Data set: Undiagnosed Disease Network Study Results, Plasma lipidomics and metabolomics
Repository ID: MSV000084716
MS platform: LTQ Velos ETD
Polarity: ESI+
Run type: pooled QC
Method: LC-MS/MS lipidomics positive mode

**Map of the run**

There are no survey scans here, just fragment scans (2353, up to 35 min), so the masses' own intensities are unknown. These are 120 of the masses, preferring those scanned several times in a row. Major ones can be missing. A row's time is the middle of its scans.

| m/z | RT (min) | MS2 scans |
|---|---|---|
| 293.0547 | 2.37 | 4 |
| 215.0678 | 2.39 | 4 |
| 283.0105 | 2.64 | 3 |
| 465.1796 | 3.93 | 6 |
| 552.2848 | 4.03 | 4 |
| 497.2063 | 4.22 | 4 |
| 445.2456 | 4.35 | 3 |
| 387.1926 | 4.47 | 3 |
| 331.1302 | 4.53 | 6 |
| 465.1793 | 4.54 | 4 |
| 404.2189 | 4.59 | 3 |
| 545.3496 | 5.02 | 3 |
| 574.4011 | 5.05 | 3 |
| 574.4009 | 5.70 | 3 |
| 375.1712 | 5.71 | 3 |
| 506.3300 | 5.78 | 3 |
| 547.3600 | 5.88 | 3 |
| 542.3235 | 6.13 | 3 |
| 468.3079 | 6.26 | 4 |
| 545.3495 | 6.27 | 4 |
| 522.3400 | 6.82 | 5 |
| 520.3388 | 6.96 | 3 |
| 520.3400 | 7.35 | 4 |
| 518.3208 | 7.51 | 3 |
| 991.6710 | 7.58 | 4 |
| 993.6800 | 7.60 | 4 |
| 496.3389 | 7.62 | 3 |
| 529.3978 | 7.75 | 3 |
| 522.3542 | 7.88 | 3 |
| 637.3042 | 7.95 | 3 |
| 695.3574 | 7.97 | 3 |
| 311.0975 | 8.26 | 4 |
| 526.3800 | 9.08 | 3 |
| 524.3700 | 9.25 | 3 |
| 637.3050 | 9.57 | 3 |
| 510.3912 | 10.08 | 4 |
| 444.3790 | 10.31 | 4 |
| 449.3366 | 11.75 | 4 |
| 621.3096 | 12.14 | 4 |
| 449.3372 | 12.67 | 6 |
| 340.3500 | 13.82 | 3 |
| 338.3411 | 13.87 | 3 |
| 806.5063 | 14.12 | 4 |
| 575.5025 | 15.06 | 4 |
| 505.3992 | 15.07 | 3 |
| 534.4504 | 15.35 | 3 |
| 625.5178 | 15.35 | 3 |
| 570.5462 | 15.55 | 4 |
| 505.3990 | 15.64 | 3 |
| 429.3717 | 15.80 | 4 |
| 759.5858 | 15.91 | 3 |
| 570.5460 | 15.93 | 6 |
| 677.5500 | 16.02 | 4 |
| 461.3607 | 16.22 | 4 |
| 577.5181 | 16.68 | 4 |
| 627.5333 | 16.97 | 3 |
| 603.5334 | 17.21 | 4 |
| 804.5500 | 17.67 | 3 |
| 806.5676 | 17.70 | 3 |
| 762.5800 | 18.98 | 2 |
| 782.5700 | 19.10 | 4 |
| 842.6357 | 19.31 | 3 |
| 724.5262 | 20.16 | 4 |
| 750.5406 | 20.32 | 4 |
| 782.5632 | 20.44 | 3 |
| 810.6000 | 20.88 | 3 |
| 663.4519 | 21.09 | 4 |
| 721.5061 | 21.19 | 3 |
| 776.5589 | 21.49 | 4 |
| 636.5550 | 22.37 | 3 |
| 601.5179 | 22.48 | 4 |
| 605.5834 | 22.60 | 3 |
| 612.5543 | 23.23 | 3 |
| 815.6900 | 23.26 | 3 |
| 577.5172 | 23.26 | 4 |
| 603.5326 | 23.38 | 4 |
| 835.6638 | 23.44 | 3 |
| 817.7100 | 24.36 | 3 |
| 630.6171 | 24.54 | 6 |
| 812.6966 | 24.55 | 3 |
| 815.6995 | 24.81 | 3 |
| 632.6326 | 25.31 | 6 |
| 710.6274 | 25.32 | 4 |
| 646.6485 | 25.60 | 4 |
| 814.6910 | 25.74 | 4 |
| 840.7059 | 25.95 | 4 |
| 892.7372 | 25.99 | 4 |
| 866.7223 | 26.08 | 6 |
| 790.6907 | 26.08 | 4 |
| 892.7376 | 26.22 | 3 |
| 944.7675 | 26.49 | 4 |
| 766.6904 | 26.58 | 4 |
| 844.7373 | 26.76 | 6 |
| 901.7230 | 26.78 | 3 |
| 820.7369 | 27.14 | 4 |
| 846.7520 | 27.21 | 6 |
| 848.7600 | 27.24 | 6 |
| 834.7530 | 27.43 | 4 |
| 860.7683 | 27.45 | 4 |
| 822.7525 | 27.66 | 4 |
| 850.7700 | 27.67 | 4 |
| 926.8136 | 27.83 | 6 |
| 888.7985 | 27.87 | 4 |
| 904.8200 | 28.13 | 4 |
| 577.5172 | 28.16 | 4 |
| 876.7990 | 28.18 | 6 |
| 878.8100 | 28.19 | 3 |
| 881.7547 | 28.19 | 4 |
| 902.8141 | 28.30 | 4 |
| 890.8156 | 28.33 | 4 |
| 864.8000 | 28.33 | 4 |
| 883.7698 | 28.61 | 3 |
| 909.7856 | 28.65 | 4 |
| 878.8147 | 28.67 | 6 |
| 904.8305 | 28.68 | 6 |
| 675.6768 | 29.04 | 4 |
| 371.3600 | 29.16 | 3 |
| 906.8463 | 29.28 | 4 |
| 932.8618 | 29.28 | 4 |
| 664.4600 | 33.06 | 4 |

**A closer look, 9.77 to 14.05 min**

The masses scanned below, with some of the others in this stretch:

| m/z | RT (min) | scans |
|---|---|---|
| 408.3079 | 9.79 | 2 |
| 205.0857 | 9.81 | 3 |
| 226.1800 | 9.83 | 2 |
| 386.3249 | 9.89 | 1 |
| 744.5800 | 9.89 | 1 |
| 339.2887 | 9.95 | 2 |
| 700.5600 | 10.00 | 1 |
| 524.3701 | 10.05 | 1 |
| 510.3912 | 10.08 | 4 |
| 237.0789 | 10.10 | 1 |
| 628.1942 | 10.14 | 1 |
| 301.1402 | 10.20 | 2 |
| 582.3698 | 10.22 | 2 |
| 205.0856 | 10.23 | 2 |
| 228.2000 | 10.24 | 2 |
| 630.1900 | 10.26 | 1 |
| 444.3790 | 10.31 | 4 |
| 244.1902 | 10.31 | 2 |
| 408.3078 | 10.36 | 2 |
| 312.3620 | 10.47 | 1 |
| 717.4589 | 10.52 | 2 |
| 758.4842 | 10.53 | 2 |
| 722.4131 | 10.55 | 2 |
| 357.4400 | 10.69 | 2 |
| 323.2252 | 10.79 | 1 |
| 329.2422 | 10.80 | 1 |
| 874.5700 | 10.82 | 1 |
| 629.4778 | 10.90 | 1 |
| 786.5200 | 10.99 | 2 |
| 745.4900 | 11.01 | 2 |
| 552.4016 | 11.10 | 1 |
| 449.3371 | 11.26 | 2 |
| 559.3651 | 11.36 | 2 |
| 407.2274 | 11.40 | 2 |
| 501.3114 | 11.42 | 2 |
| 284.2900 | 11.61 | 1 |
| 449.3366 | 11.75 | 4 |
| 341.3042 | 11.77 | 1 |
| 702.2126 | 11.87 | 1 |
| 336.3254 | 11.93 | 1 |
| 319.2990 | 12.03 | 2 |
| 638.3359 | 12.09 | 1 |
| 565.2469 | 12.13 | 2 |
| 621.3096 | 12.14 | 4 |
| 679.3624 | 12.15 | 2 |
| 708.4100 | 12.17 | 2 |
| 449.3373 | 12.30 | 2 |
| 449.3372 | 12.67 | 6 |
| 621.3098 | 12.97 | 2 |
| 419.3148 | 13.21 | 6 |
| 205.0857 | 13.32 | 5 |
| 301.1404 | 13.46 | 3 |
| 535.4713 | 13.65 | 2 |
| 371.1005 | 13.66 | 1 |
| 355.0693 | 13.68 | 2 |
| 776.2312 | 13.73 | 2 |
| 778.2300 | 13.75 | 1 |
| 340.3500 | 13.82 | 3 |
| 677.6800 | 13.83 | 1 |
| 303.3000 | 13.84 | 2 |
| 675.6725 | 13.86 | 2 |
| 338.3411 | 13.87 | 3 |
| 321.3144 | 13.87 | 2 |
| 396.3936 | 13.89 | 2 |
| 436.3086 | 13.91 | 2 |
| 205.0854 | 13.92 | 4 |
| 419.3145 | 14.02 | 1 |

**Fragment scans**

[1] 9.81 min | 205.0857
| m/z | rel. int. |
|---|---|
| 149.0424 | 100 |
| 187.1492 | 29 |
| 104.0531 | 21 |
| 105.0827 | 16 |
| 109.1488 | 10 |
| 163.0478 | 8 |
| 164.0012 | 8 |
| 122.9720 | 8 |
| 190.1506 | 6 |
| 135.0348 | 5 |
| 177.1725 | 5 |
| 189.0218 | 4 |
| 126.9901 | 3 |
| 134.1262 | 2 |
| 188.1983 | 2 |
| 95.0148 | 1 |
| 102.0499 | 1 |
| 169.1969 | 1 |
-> Tentative composition C12H13O3+. A better scan would help confirm this. Much of the strong signal is not assigned to this ion.

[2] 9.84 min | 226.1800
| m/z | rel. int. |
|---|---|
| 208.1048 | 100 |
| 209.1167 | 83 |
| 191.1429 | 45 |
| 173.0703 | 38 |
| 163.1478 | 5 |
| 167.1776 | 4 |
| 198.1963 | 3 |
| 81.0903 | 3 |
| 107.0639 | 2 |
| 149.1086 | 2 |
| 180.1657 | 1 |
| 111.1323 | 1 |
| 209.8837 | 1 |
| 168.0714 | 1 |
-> Ion formula C13H24NO2+; adduct and structure open. A better scan would help confirm this. Much of the strong signal is not assigned to this ion.

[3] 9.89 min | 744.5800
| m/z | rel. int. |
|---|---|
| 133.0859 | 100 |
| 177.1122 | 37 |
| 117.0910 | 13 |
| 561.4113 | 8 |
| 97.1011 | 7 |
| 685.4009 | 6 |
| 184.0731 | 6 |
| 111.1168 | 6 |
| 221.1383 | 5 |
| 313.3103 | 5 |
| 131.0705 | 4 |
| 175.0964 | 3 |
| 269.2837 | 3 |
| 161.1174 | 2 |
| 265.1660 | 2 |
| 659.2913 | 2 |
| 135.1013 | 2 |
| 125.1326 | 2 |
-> Tentatively CCCCCCCCCCCCCCCCOCCOCCOCCOCCOCCOCCOCCOCCOCCOCCOCCO or a related isomer (C38H78O12, [M+NH4]+). (p = 0.62).
Peak assignments:
  313.3103: C20H41O2+
  221.1383: C10H21O5+
  177.1122: C8H17O4+
  133.0859: C6H13O3+
  131.0705: C6H11O3+
  117.0910: C6H13O2+
  111.1168: C8H15+
  97.1011: C7H13+

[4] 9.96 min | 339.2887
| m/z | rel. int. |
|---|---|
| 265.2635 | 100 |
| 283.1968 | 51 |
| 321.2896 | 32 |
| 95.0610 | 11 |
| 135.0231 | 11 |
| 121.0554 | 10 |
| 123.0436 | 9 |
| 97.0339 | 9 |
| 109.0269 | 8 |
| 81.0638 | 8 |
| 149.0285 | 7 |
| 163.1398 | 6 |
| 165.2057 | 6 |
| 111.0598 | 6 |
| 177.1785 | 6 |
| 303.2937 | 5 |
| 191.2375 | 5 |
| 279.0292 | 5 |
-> Ion formula C21H39O3+; adduct and structure open. A better scan would help confirm this. Much of the strong signal is not assigned to this ion.

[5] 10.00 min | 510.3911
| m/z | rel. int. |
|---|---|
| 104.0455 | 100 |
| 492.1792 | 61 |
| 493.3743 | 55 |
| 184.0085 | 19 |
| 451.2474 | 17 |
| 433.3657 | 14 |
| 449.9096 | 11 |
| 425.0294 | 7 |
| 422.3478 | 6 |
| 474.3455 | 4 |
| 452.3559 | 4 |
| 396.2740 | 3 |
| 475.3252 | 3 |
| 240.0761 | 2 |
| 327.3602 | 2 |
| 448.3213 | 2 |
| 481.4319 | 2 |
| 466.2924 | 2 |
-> Tentative composition C26H57NO6P+.

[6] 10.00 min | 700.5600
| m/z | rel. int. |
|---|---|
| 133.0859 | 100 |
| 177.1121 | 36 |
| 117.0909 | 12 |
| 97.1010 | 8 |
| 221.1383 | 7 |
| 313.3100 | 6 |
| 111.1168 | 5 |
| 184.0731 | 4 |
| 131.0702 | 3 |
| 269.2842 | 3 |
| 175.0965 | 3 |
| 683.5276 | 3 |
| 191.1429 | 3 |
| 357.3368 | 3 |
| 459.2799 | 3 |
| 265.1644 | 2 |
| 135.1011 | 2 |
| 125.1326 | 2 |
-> Low-mass fragments fit 133.0859 C6H13O3+, 117.0909 C6H13O2+, 111.1168 C8H15+, 97.1010 C7H13+. Often a marker: 133.0859 (polyethylene glycol unit); isomers are possible. Formula candidates: C40H79NO6P+ 0.32. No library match.

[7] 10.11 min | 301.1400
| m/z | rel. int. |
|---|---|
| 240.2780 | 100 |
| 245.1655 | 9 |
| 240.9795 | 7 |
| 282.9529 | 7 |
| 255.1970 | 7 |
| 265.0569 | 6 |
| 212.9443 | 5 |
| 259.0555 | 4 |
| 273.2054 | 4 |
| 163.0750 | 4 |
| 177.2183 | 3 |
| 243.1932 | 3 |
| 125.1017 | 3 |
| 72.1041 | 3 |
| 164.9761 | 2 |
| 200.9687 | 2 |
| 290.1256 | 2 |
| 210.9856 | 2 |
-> Tentative composition C16H22NaO4+. A better scan would help confirm this.

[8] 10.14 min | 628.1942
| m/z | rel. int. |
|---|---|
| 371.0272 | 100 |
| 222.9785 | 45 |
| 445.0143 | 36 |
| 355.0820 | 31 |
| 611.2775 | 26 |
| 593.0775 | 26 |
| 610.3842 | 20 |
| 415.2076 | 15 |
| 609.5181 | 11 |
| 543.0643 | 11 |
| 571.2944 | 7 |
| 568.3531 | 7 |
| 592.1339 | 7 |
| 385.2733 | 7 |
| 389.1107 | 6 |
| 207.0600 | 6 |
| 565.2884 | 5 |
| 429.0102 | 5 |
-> Reads as siloxane background ion. A better scan would help confirm this. (p = 0.93)

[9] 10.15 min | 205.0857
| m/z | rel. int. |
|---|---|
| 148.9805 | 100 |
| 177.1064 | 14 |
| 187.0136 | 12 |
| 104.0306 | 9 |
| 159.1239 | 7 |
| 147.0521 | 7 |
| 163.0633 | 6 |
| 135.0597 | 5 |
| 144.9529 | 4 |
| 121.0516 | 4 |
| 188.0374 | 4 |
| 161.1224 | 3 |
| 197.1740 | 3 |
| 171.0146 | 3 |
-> Tentative composition C12H13O3+. A better scan would help confirm this. Much of the strong signal is not assigned to this ion.

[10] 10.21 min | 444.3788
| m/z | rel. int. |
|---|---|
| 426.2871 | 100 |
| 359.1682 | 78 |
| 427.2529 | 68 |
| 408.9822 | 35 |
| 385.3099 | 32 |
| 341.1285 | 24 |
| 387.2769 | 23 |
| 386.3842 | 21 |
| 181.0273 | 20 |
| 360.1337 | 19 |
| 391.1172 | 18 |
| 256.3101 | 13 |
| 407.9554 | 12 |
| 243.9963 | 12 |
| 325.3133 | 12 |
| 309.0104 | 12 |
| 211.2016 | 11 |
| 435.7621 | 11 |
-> Reads as siloxane background ion. A better scan would help confirm this. (p = 0.93)

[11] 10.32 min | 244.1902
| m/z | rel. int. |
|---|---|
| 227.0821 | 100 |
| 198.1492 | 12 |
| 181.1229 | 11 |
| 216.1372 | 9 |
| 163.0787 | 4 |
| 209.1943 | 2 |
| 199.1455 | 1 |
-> Tentative composition C13H26NO3+. A better scan would help confirm this. Much of the strong signal is not assigned to this ion.

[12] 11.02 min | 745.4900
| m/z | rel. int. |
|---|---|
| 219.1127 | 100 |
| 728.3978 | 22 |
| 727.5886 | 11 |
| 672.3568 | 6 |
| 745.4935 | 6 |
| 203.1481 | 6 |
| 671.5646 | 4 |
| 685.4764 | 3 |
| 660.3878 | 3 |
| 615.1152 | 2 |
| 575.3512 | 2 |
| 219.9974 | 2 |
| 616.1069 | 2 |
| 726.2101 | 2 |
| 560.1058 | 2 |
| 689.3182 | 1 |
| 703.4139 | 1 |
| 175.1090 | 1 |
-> Tentative composition C44H65N4O6+. Another ion of the same compound would help confirm this. (p = 0.60).
Peak assignments:
  745.4935: C44H65N4O6+ (precursor)
  219.1127: C12H15N2O2+

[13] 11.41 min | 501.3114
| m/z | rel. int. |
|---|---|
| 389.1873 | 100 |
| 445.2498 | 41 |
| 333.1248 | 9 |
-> Likely formula C30H45O4P ([M+H]+, ion C30H46O4P+). (p = 0.78).
Peak assignments:
  445.2498: C26H38O4P+
  389.1873: C22H30O4P+
  333.1248: C18H22O4P+
Chance of each structure for C30H45O4P [M+H]+:
  22% CC1c2cc(C(C)(C)C)cc(C(C)(C)C)c2OP(=O)(O)Oc2c1cc(C(C)(C)C)cc2C(C)(C)C
  6% Cc1c(C(C)(C)C)cc(C(C)(C)C)c2c1-c1c(C)c(C(C)(C)C)cc(C(C)(C)C)c1OP(=O)(O)O2
  4% CC(C)(C)c1cc2c(c(C(C)(C)C)c1)OP(=O)(O)Oc1c(cc(C(C)(C)C)cc1C(C)(C)C)CC2
  68% something else

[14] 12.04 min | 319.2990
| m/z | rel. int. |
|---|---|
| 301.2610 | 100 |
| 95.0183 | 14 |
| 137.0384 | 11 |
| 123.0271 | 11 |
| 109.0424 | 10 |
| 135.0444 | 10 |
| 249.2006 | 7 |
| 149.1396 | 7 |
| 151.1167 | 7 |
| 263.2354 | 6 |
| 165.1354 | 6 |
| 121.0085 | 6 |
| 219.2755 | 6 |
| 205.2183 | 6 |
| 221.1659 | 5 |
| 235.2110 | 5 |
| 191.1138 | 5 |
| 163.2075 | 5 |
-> Ion formula C22H39O+; adduct and structure open. A better scan would help confirm this. Much of the strong signal is not assigned to this ion.

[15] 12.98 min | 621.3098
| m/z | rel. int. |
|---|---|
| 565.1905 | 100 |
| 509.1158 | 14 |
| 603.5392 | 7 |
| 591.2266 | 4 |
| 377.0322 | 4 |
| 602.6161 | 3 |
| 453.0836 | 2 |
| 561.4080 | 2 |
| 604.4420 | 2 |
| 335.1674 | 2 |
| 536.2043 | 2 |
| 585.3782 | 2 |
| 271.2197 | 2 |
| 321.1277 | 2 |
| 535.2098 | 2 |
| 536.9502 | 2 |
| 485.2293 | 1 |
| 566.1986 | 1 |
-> Ion formula C33H51O7P2+; adduct and structure open. A better scan would help confirm this. Much of the strong signal is not assigned to this ion.

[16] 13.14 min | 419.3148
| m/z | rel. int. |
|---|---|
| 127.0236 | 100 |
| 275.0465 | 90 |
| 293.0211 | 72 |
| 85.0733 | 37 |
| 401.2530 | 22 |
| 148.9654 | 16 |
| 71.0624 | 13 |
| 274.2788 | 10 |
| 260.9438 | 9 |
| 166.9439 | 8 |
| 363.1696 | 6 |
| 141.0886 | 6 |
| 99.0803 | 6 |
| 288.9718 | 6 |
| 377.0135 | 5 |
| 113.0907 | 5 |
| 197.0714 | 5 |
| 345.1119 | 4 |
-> Ion formula C26H43O4+; adduct and structure open. A better scan would help confirm this. Much of the strong signal is not assigned to this ion.

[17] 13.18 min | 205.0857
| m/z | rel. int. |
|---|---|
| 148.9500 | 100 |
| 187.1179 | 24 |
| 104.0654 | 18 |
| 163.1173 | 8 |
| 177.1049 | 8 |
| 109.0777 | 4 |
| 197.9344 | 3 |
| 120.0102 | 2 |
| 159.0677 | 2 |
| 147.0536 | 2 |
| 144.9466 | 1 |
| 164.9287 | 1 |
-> Tentative composition C12H13O3+. A better scan would help confirm this. Much of the strong signal is not assigned to this ion.

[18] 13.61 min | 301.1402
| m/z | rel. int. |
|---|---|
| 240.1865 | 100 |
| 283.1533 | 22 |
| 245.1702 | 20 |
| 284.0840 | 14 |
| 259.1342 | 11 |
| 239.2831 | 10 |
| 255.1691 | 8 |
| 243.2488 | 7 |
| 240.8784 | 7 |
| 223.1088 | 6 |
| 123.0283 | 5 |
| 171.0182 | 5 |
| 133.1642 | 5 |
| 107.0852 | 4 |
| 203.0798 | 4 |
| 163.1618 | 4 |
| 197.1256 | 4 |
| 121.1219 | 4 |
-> Tentative composition C16H22NaO4+. A better scan would help confirm this.

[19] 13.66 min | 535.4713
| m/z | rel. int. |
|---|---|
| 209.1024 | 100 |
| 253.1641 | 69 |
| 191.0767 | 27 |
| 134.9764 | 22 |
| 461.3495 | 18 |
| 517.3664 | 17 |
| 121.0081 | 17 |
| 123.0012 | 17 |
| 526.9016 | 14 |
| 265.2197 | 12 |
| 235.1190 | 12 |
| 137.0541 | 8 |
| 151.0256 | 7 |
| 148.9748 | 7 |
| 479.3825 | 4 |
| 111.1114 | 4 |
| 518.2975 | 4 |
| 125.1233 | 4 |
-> Ion formula C34H63O4+; adduct and structure open. A better scan would help confirm this. Much of the strong signal is not assigned to this ion.

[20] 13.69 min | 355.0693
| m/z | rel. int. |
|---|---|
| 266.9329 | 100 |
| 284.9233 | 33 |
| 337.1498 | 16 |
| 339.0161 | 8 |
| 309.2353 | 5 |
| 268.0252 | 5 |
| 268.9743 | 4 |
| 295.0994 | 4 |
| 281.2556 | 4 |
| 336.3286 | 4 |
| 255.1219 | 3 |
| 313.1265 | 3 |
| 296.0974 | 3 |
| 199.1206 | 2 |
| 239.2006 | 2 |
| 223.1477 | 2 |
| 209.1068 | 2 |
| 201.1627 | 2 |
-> Reads as siloxane background ion. A better scan would help confirm this. (p = 0.93)

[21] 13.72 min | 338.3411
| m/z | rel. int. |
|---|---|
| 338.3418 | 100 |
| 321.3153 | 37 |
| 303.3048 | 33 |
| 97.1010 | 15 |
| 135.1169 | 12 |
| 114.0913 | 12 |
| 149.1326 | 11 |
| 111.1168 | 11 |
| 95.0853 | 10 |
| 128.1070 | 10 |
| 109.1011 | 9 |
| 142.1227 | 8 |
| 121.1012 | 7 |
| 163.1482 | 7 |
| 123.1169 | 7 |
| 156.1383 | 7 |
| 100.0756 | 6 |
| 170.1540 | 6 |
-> [M+H]+ of FA 22:1 amide, C22H43NO; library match, given at the level the spectrum supports.
Peak assignments:
  338.3418: C22H44NO+ (precursor)
  321.3153: C22H41O+
  303.3048: C22H39+
  170.1540: C10H20NO+
  163.1482: C12H19+
  156.1383: C9H18NO+
  149.1326: C11H17+
  142.1227: C8H16NO+
  135.1169: C10H15+
  128.1070: C7H14NO+
  123.1169: C9H15+
  121.1012: C9H13+
  114.0913: C6H12NO+
  111.1168: C8H15+
  109.1011: C8H13+
  97.1010: C7H13+

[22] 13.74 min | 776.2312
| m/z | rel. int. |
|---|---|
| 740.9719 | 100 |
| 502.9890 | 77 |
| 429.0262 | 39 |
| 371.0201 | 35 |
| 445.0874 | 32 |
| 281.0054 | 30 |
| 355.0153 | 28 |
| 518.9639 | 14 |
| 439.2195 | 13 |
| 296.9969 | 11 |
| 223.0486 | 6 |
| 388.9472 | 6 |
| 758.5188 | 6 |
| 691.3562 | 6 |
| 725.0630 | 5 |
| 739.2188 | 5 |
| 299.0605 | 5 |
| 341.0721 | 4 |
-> Reads as siloxane background ion. A better scan would help confirm this. (p = 0.93)

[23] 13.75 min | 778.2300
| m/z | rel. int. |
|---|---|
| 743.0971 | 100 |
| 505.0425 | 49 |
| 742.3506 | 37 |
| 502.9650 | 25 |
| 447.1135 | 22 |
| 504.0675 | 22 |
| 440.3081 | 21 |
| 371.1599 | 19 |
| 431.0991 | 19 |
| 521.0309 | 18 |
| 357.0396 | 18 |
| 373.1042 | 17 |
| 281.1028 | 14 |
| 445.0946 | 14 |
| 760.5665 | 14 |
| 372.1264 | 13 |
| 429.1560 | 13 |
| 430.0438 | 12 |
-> Reads as siloxane background ion. A better scan would help confirm this. (p = 0.93)

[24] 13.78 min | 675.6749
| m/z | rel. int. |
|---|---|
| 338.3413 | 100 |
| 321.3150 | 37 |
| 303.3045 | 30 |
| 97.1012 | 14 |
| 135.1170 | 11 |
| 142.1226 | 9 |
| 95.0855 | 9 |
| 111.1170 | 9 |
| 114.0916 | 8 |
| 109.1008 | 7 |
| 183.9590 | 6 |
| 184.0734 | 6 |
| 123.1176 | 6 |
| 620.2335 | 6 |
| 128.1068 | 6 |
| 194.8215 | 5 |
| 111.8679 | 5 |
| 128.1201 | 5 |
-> Comes out with scan 21, and the two masses fit one molecule, C22H43NO, as [M+H]+ there and [2M+H]+ here. Probably FA 22:1 amide, C22H43NO, as [2M+H]+. Another ion of the same compound would help confirm this. (p = 0.89).
Peak assignments:
  338.3413: C22H44NO+
  321.3150: C22H41O+
  303.3045: C22H39+
  142.1226: C8H16NO+
  135.1170: C10H15+
  128.1068: C7H14NO+
  123.1176: C9H15+
  114.0916: C6H12NO+
  111.1170: C8H15+
  109.1008: C8H13+
  97.1012: C7H13+
  95.0855: C7H11+

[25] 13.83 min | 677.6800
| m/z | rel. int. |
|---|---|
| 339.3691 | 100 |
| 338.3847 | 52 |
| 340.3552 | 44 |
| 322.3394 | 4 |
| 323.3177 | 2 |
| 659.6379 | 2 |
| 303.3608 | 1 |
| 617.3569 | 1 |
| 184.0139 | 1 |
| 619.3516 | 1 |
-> Tentative composition C44H87N2O2+. The selected precursor is its M+2 isotope peak.

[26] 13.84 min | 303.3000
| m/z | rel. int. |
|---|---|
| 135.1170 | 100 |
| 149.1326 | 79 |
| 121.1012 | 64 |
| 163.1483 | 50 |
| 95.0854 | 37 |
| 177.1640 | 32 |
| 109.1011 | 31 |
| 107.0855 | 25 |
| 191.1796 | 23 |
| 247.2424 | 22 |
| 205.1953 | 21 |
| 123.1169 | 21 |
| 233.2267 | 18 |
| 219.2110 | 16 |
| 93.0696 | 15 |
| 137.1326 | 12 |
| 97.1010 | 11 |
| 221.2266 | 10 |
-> Low-mass fragments fit 97.1010 C7H13+, 95.0854 C7H11+, 93.0696 C7H9+. Formula candidates: C17H39N2O2+ 0.21. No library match.

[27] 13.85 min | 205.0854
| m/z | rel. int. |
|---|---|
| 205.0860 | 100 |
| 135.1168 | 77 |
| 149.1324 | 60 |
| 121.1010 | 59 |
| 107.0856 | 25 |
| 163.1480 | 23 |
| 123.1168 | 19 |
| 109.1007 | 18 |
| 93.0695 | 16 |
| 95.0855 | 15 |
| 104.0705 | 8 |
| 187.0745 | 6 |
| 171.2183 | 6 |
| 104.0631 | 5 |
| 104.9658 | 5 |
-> Ion formula C12H13O3+; adduct and structure open.

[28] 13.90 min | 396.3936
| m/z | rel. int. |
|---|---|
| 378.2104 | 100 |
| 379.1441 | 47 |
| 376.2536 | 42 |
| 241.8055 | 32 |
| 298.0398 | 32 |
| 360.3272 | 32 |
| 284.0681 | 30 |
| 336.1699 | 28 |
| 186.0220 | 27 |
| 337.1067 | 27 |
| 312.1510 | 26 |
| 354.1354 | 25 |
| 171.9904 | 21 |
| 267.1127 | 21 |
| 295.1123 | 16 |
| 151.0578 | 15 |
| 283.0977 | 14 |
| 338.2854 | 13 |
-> No formula scored well. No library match.

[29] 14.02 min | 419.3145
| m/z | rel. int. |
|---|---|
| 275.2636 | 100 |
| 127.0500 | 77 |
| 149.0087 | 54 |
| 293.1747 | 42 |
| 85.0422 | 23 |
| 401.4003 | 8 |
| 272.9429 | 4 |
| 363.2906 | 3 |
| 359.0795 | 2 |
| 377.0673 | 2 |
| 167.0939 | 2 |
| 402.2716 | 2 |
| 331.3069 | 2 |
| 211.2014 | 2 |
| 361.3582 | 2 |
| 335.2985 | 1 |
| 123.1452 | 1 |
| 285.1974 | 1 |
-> Ion formula C26H43O4+; adduct and structure open. A better scan would help confirm this. Much of the strong signal is not assigned to this ion.

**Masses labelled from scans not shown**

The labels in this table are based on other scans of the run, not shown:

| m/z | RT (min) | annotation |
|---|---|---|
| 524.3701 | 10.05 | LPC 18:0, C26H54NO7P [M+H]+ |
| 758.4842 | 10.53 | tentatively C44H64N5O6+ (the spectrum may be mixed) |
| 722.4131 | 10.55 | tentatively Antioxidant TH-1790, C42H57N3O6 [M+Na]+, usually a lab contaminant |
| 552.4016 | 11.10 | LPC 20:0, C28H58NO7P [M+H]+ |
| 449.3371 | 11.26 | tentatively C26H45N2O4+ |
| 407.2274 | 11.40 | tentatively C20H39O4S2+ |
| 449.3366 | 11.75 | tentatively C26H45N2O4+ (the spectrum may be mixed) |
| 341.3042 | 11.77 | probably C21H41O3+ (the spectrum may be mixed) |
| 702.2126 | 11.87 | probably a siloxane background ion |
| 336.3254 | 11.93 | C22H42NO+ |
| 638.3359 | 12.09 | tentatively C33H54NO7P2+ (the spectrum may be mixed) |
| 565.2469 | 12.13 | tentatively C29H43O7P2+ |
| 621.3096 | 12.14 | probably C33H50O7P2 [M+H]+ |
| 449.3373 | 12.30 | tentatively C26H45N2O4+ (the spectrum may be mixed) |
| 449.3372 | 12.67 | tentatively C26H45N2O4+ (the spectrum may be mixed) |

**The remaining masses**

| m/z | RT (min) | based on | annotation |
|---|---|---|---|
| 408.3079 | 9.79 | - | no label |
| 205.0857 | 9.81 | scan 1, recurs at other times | tentatively C12H13O3+ (the spectrum may be mixed) (perhaps background, or a peak's tail) |
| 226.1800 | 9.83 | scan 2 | probably C13H24NO2+ (the spectrum may be mixed) |
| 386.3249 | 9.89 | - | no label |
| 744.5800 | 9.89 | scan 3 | tentatively CCCCCCCCCCCCCCCCOCCOCCOCCOCCOCCOCCOCCOCCOCCOCCOCCO or an isomer, C38H78O12 [M+NH4]+, usually a lab contaminant |
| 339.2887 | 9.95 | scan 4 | probably C21H39O3+ (the spectrum may be mixed) |
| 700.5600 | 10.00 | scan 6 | no label |
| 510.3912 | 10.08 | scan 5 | tentatively C26H57NO6P+ |
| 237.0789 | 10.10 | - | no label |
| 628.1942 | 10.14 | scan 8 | probably a siloxane background ion |
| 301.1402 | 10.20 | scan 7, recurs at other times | tentatively C16H22NaO4+ (perhaps background, or a peak's tail) |
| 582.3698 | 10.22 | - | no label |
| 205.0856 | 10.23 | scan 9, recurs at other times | tentatively C12H13O3+ (the spectrum may be mixed) (perhaps background, or a peak's tail) |
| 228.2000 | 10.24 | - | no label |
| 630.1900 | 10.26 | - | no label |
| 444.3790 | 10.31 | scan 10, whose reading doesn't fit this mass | no label |
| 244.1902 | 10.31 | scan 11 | tentatively C13H26NO3+ (the spectrum may be mixed) |
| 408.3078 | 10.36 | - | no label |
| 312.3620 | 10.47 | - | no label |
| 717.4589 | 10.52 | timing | probably [M+NH4]+ of the molecule that gives 722.4131 (tentatively Antioxidant TH-1790), usually a lab contaminant |
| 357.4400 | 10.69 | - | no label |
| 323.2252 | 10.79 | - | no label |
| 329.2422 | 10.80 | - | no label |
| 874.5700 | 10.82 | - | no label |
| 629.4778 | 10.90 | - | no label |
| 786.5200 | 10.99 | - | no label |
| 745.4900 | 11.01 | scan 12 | tentatively C44H65N4O6+ |
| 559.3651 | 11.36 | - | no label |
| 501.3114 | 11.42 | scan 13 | probably C30H45O4P [M+H]+ |
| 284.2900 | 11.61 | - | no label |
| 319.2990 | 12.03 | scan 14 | probably C22H39O+ (the spectrum may be mixed) |
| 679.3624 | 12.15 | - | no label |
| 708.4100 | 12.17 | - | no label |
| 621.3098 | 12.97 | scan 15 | probably C33H51O7P2+ (the spectrum may be mixed) |
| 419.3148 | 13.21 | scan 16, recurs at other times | probably C26H43O4+ (the spectrum may be mixed) (perhaps background, or a peak's tail) |
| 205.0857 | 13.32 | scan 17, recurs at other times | tentatively C12H13O3+ (the spectrum may be mixed) (perhaps background, or a peak's tail) |
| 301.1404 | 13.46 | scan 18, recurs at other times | tentatively C16H22NaO4+ (perhaps background, or a peak's tail) |
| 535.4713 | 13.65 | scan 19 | probably C34H63O4+ (the spectrum may be mixed) |
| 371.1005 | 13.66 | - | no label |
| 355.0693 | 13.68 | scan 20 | probably a siloxane background ion |
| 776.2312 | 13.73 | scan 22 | probably a siloxane background ion |
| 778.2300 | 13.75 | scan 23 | probably a siloxane background ion |
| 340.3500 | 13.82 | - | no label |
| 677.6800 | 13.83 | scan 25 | perhaps an isotope peak of C44H87N2O2+ |
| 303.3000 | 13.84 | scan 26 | no label |
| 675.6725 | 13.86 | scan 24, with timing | probably [2M+H]+ of the molecule that gives 338.3411 (putatively FA 22:1 amide), usually a lab contaminant |
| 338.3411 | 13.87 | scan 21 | putatively FA 22:1 amide, C22H43NO [M+H]+, usually a lab contaminant |
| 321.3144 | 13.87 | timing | probably [M+H-NH3]+ of the molecule that gives 338.3411 (putatively FA 22:1 amide), usually a lab contaminant |
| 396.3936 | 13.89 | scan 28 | no label |
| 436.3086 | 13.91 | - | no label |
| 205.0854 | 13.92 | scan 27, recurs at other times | probably C12H13O3+ (perhaps background, or a peak's tail) |
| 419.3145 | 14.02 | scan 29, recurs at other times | probably C26H43O4+ (the spectrum may be mixed) (perhaps background, or a peak's tail) |

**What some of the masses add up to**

- At 10.55 min, 2 masses probably come from one molecule, tentatively Antioxidant TH-1790 (C42H57N3O6), usually a lab contaminant: 722.4131 [M+Na]+ and 717.4589 [M+NH4]+.
- At 13.87 min, 3 masses probably come from one molecule, putatively FA 22:1 amide (C22H43NO), usually a lab contaminant: 338.3411 [M+H]+, 675.6725 [2M+H]+ and 321.3144 [M+H-NH3]+.